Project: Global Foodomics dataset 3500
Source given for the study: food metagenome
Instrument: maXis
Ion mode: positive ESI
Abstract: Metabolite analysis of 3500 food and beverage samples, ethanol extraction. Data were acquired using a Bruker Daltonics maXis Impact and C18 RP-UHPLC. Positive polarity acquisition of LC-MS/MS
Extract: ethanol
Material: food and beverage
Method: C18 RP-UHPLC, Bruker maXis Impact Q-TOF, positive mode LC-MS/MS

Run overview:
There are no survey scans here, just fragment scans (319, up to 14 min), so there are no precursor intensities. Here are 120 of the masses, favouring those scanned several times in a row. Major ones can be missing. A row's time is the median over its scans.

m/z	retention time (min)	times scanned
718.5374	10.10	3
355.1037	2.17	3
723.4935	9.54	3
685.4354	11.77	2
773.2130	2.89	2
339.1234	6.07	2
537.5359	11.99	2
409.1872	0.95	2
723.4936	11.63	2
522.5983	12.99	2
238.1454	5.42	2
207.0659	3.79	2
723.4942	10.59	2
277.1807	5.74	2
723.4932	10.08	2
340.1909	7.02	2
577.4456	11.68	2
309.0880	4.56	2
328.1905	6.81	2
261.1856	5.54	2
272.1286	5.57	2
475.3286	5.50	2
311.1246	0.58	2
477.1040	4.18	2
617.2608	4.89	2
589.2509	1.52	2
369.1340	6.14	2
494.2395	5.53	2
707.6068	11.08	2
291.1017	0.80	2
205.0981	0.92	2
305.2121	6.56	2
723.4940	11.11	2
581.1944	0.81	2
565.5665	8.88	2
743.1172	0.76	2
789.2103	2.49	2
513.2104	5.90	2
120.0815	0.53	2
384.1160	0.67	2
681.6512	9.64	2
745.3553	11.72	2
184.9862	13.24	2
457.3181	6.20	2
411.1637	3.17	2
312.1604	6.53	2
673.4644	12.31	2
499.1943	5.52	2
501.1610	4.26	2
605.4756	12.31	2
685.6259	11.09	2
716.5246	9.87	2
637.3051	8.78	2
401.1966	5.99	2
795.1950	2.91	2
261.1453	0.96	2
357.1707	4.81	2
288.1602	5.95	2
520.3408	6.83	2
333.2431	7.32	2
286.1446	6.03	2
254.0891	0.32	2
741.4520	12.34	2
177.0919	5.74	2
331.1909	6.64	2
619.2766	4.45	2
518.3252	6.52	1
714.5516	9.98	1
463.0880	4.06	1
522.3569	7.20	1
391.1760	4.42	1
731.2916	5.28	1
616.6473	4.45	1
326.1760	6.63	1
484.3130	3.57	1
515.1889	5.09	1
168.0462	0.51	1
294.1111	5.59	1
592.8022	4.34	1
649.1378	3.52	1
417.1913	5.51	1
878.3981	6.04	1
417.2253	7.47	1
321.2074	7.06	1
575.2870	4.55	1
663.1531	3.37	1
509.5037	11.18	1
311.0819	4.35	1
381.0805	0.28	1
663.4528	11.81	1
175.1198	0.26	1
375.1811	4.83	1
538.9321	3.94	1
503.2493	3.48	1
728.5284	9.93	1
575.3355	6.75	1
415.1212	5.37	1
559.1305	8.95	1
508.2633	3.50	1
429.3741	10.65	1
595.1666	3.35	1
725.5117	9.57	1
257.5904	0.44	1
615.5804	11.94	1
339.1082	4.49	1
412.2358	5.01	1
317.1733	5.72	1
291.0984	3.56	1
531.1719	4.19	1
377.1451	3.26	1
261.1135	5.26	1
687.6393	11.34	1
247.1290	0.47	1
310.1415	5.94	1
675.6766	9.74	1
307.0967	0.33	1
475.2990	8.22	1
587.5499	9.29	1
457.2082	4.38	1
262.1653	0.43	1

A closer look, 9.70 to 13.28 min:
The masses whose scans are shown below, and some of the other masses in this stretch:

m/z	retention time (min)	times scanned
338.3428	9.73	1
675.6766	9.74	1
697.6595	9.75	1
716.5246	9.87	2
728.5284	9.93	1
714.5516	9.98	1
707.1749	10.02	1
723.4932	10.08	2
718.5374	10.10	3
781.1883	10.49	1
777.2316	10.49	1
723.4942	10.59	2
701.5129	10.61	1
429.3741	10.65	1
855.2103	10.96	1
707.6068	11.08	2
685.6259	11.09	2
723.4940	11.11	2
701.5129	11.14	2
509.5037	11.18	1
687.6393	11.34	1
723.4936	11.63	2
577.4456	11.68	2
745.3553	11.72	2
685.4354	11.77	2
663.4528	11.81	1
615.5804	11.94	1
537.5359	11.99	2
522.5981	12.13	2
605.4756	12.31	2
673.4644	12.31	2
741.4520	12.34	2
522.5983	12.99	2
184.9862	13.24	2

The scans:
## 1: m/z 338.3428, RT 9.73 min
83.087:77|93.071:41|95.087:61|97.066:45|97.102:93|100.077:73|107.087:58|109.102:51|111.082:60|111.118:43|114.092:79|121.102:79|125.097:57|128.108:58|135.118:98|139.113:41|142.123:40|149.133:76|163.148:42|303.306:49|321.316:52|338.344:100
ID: A weak lead: FA 22:1 amide, C22H43NO, [M+H]+.
Fragment ions: m/z 83.087 C6H11+; m/z 93.071 C7H9+; m/z 95.087 C7H11+; m/z 97.066 C6H9O+; m/z 97.102 C7H13+; m/z 100.077 C5H10NO+; m/z 107.087 C8H11+; m/z 109.102 C8H13+; m/z 111.082 C7H11O+; m/z 111.118 C8H15+; m/z 114.092 C6H12NO+; m/z 121.102 C9H13+; m/z 125.097 C8H13O+; m/z 128.108 C7H14NO+; m/z 135.118 C10H15+; m/z 139.113 C9H15O+ (C13H29N lost); m/z 142.123 C8H16NO+ (C14H28 lost); m/z 149.133 C11H17+; m/z 163.148 C12H19+; m/z 303.306 C22H39+ (H2O + NH3 lost); m/z 321.316 C22H41O+ (NH3 lost); m/z 338.344 precursor

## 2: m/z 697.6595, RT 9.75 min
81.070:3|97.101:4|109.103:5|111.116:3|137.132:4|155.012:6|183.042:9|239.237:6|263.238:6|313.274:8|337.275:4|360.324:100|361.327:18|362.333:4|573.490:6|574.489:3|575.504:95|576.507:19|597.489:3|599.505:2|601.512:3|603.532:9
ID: Appears at about the same time as scan 1, and the two masses fit one molecule, C22H43NO, as [M+H]+ there and [2M+Na]+ here. The ion is then C44H86N2NaO2+.

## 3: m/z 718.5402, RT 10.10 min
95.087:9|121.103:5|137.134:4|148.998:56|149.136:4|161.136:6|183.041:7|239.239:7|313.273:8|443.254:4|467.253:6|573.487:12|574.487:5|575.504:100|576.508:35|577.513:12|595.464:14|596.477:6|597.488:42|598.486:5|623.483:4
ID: 1-palmitoyl-2-linoleoyl-glycero-3-phosphoethanol, CCCCCC=CCC=CCCCCCCCC(=O)OC(COC(=O)CCCCCCCCCCCCCCC)COP(=O)(O)OCC or a close isomer (C39H73O8P, [M+NH4]+). Likely class: Glycerophospholipids.
Fragment ions: m/z 137.134 C10H17+; m/z 239.239 C16H31O+; m/z 574.487 C36H64NO4+; m/z 575.504 C37H67O4+; m/z 597.488 C32H70O7P+ (C7H7NO lost); m/z 623.483 C37H68O5P+
Ranked candidates for C39H73O8P [M+NH4]+: 1-palmitoyl-2-linoleoyl-glycero-3-phosphoethanol, CCCCCC=CCC=CCCCCCCCC(=O)OC(COC(=O)CCCCCCCCCCCCCCC)COP(=O)(O)OCC: 0.50; CCCCCC=CCC=CCCCCCCCC(=O)OCC(COP(=O)(O)OCC)OC(=O)CCCCCCCCCCCCCCC: 0.08; not listed: 0.42

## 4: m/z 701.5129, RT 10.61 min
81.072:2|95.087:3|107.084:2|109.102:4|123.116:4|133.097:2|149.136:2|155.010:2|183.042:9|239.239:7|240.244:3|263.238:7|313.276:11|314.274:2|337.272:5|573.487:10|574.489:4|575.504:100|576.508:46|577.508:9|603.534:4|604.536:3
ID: The ion is C39H74O8P+.

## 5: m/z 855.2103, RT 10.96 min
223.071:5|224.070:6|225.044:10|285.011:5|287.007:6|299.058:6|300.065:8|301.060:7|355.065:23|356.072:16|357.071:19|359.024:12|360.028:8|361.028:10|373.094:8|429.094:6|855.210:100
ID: Reads as siloxane background ion.

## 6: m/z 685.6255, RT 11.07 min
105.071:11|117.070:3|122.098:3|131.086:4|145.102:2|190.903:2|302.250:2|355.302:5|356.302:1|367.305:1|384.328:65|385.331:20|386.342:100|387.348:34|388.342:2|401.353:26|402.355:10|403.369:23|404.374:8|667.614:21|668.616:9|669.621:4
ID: Tentative composition C44H81N2O3+.
Fragment ions: m/z 105.071 C8H9+; m/z 131.086 C10H11+; m/z 355.302 C25H39O+; m/z 384.328 C26H42NO+; m/z 386.342 C26H44NO+; m/z 403.369 C26H47N2O+
Ranked candidates for C44H80N2O3 [M+H]+: CCCCCCCCCCCCCCCCCC(=O)NCc1cccc(CNC(=O)CCCCCCCCCCC(O)CCCCCC)c1: 0.26; not listed: 0.74

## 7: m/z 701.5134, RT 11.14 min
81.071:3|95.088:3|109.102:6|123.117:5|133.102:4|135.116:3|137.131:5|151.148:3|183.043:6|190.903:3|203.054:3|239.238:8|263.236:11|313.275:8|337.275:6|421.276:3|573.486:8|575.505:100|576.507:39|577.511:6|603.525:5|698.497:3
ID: Tentatively 1-palmitoyl-2-linoleoyl-glycero-3-phosphoethanol, CCCCCC=CCC=CCCCCCCCC(=O)OC(COC(=O)CCCCCCCCCCCCCCC)COP(=O)(O)OCC or a related isomer (C39H73O8P, [M+H]+). Likely class: Glycerophospholipids.
Fragment ions: m/z 109.102 C8H13+; m/z 123.117 C9H15+; m/z 133.102 C10H13+; m/z 183.043 C5H12O5P+; m/z 239.238 C16H31O+; m/z 313.275 C19H37O3+; m/z 337.275 C21H37O3+; m/z 575.505 C37H67O4+ (C2H7O4P lost)

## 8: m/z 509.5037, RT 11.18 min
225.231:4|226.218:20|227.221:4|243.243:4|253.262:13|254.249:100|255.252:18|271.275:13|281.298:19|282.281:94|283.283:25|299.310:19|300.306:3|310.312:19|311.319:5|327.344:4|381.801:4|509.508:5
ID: Tentatively N-[2-(tetradecanoylamino)ethyl]hexadecanamide, CCCCCCCCCCCCCCCC(=O)NCCNC(=O)CCCCCCCCCCCCC or a related isomer (C32H64N2O2, [M+H]+). Likely class: Fatty Acyls.
Fragment ions: m/z 226.218 C14H28NO+; m/z 254.249 C16H32NO+; m/z 271.275 C16H35N2O+; m/z 281.298 C18H37N2+; m/z 282.281 C18H36NO+; m/z 310.312 C20H40NO+ (C12H25NO lost); m/z 509.508 precursor

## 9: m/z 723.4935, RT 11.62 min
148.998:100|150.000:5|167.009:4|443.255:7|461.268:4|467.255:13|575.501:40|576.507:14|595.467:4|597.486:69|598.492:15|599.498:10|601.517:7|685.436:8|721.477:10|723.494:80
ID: Tentatively CCCCCC=CCC=CCCCCCCCC(=O)OCC(COP(=O)(O)OCC)OC(=O)CCCCCCCCCCCCCCC or a related isomer (C39H73O8P, [M+Na]+). Likely class: Glycerophospholipids.
Fragment ions: m/z 148.998 C2H7NaO4P+; m/z 167.009 C2H9NaO5P+; m/z 443.255 C21H41NaO6P+; m/z 467.255 C23H41NaO6P+; m/z 601.517 C37H70NaO4+ (C2H3O4P lost); m/z 723.494 precursor

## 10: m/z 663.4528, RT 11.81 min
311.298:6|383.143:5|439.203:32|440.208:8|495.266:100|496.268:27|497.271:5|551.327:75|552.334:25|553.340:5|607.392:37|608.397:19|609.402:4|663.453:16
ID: [M+H]+ of C42H63O4P, probably Tris(2,4-di-tert-butylphenyl)phosphate, CC(C)(C)c1ccc(OP(=O)(Oc2ccc(C(C)(C)C)cc2C(C)(C)C)Oc2ccc(C(C)(C)C)cc2C(C)(C)C)c(C(C)(C)C)c1.

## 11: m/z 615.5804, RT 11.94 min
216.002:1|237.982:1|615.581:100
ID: Tentative composition C38H76N2NaO2+. A better scan would help confirm this.

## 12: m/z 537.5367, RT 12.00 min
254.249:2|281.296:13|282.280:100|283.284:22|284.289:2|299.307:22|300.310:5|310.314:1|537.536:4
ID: Tentatively N-[2-(hexadecanoylamino)ethyl]hexadecanamide, CCCCCCCCCCCCCCCC(=O)NCCNC(=O)CCCCCCCCCCCCCCC or a related isomer (C34H68N2O2, [M+H]+). Likely class: Fatty Acyls.
Fragment ions: m/z 281.296 C18H37N2+; m/z 282.280 C18H36NO+; m/z 299.307 C18H39N2O+; m/z 537.536 precursor

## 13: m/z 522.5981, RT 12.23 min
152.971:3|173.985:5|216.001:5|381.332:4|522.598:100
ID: Tentative composition C36H76N+.

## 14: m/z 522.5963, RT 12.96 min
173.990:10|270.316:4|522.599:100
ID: Tentative composition C36H76N+. A better scan would help confirm this.

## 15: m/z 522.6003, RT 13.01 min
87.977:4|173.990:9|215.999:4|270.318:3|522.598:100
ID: Tentative composition C36H76N+. A better scan would help confirm this.

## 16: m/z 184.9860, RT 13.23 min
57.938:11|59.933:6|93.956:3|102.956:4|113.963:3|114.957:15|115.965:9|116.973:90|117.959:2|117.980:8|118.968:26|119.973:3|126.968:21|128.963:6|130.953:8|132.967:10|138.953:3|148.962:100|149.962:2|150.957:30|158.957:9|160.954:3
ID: Reads as inorganic or metal-containing ion.

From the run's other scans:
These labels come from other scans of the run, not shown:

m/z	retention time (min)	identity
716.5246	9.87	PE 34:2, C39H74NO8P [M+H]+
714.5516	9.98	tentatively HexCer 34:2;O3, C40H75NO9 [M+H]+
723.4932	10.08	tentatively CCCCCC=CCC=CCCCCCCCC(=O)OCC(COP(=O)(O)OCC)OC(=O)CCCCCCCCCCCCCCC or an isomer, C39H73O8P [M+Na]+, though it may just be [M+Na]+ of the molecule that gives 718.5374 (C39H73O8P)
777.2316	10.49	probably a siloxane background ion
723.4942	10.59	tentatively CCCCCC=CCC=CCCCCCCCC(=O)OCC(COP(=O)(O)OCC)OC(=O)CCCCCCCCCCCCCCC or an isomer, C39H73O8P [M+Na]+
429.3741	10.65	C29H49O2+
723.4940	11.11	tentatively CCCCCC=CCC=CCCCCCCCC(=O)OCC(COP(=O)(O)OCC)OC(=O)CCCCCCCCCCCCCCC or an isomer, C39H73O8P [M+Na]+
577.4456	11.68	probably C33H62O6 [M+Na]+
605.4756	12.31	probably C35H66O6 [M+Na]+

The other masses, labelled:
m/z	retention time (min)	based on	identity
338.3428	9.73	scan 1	tentatively FA 22:1 amide, C22H43NO [M+H]+, usually a lab contaminant
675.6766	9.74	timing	probably [2M+H]+ of the molecule that gives 338.3428 (tentatively FA 22:1 amide), usually a lab contaminant
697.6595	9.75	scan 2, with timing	probably [2M+Na]+ of the molecule that gives 338.3428 (tentatively FA 22:1 amide), usually a lab contaminant
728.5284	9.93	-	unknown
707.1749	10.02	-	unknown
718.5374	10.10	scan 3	1-palmitoyl-2-linoleoyl-glycero-3-phosphoethanol or an isomer, C39H73O8P [M+NH4]+
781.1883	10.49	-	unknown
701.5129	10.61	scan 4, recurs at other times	probably C39H74O8P+ (perhaps background, or a peak's tail)
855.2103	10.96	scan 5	probably a siloxane background ion
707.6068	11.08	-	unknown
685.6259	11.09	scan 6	tentatively C44H81N2O3+
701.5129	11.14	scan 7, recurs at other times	tentatively 1-palmitoyl-2-linoleoyl-glycero-3-phosphoethanol or an isomer, C39H73O8P [M+H]+ (perhaps background, or a peak's tail)
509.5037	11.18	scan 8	tentatively N-[2-(tetradecanoylamino)ethyl]hexadecanamide or an isomer, C32H64N2O2 [M+H]+, usually a lab contaminant
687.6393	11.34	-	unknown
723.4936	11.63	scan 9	tentatively CCCCCC=CCC=CCCCCCCCC(=O)OCC(COP(=O)(O)OCC)OC(=O)CCCCCCCCCCCCCCC or an isomer, C39H73O8P [M+Na]+
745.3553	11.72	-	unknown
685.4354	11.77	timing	probably [M+Na]+ of the molecule that gives 663.4528 (likely Tris(2,4-di-tert-butylphenyl)phosphate), usually a lab contaminant
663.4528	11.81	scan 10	likely Tris(2,4-di-tert-butylphenyl)phosphate, C42H63O4P [M+H]+, usually a lab contaminant
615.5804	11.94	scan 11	tentatively C38H76N2NaO2+
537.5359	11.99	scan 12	tentatively N-[2-(hexadecanoylamino)ethyl]hexadecanamide or an isomer, C34H68N2O2 [M+H]+, usually a lab contaminant
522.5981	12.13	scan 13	tentatively C36H76N+
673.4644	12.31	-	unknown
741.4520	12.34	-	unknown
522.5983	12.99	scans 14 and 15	tentatively C36H76N+
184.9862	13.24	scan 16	probably an inorganic or metal-containing ion

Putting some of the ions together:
- At 9.73 min, 3 masses probably come from one molecule, tentatively FA 22:1 amide (C22H43NO), usually a lab contaminant: 338.3428 [M+H]+, 675.6766 [2M+H]+ and 697.6595 [2M+Na]+.
- At 11.81 min, 2 masses probably come from one molecule, likely Tris(2,4-di-tert-butylphenyl)phosphate (C42H63O4P), usually a lab contaminant: 663.4528 [M+H]+ and 685.4354 [M+Na]+.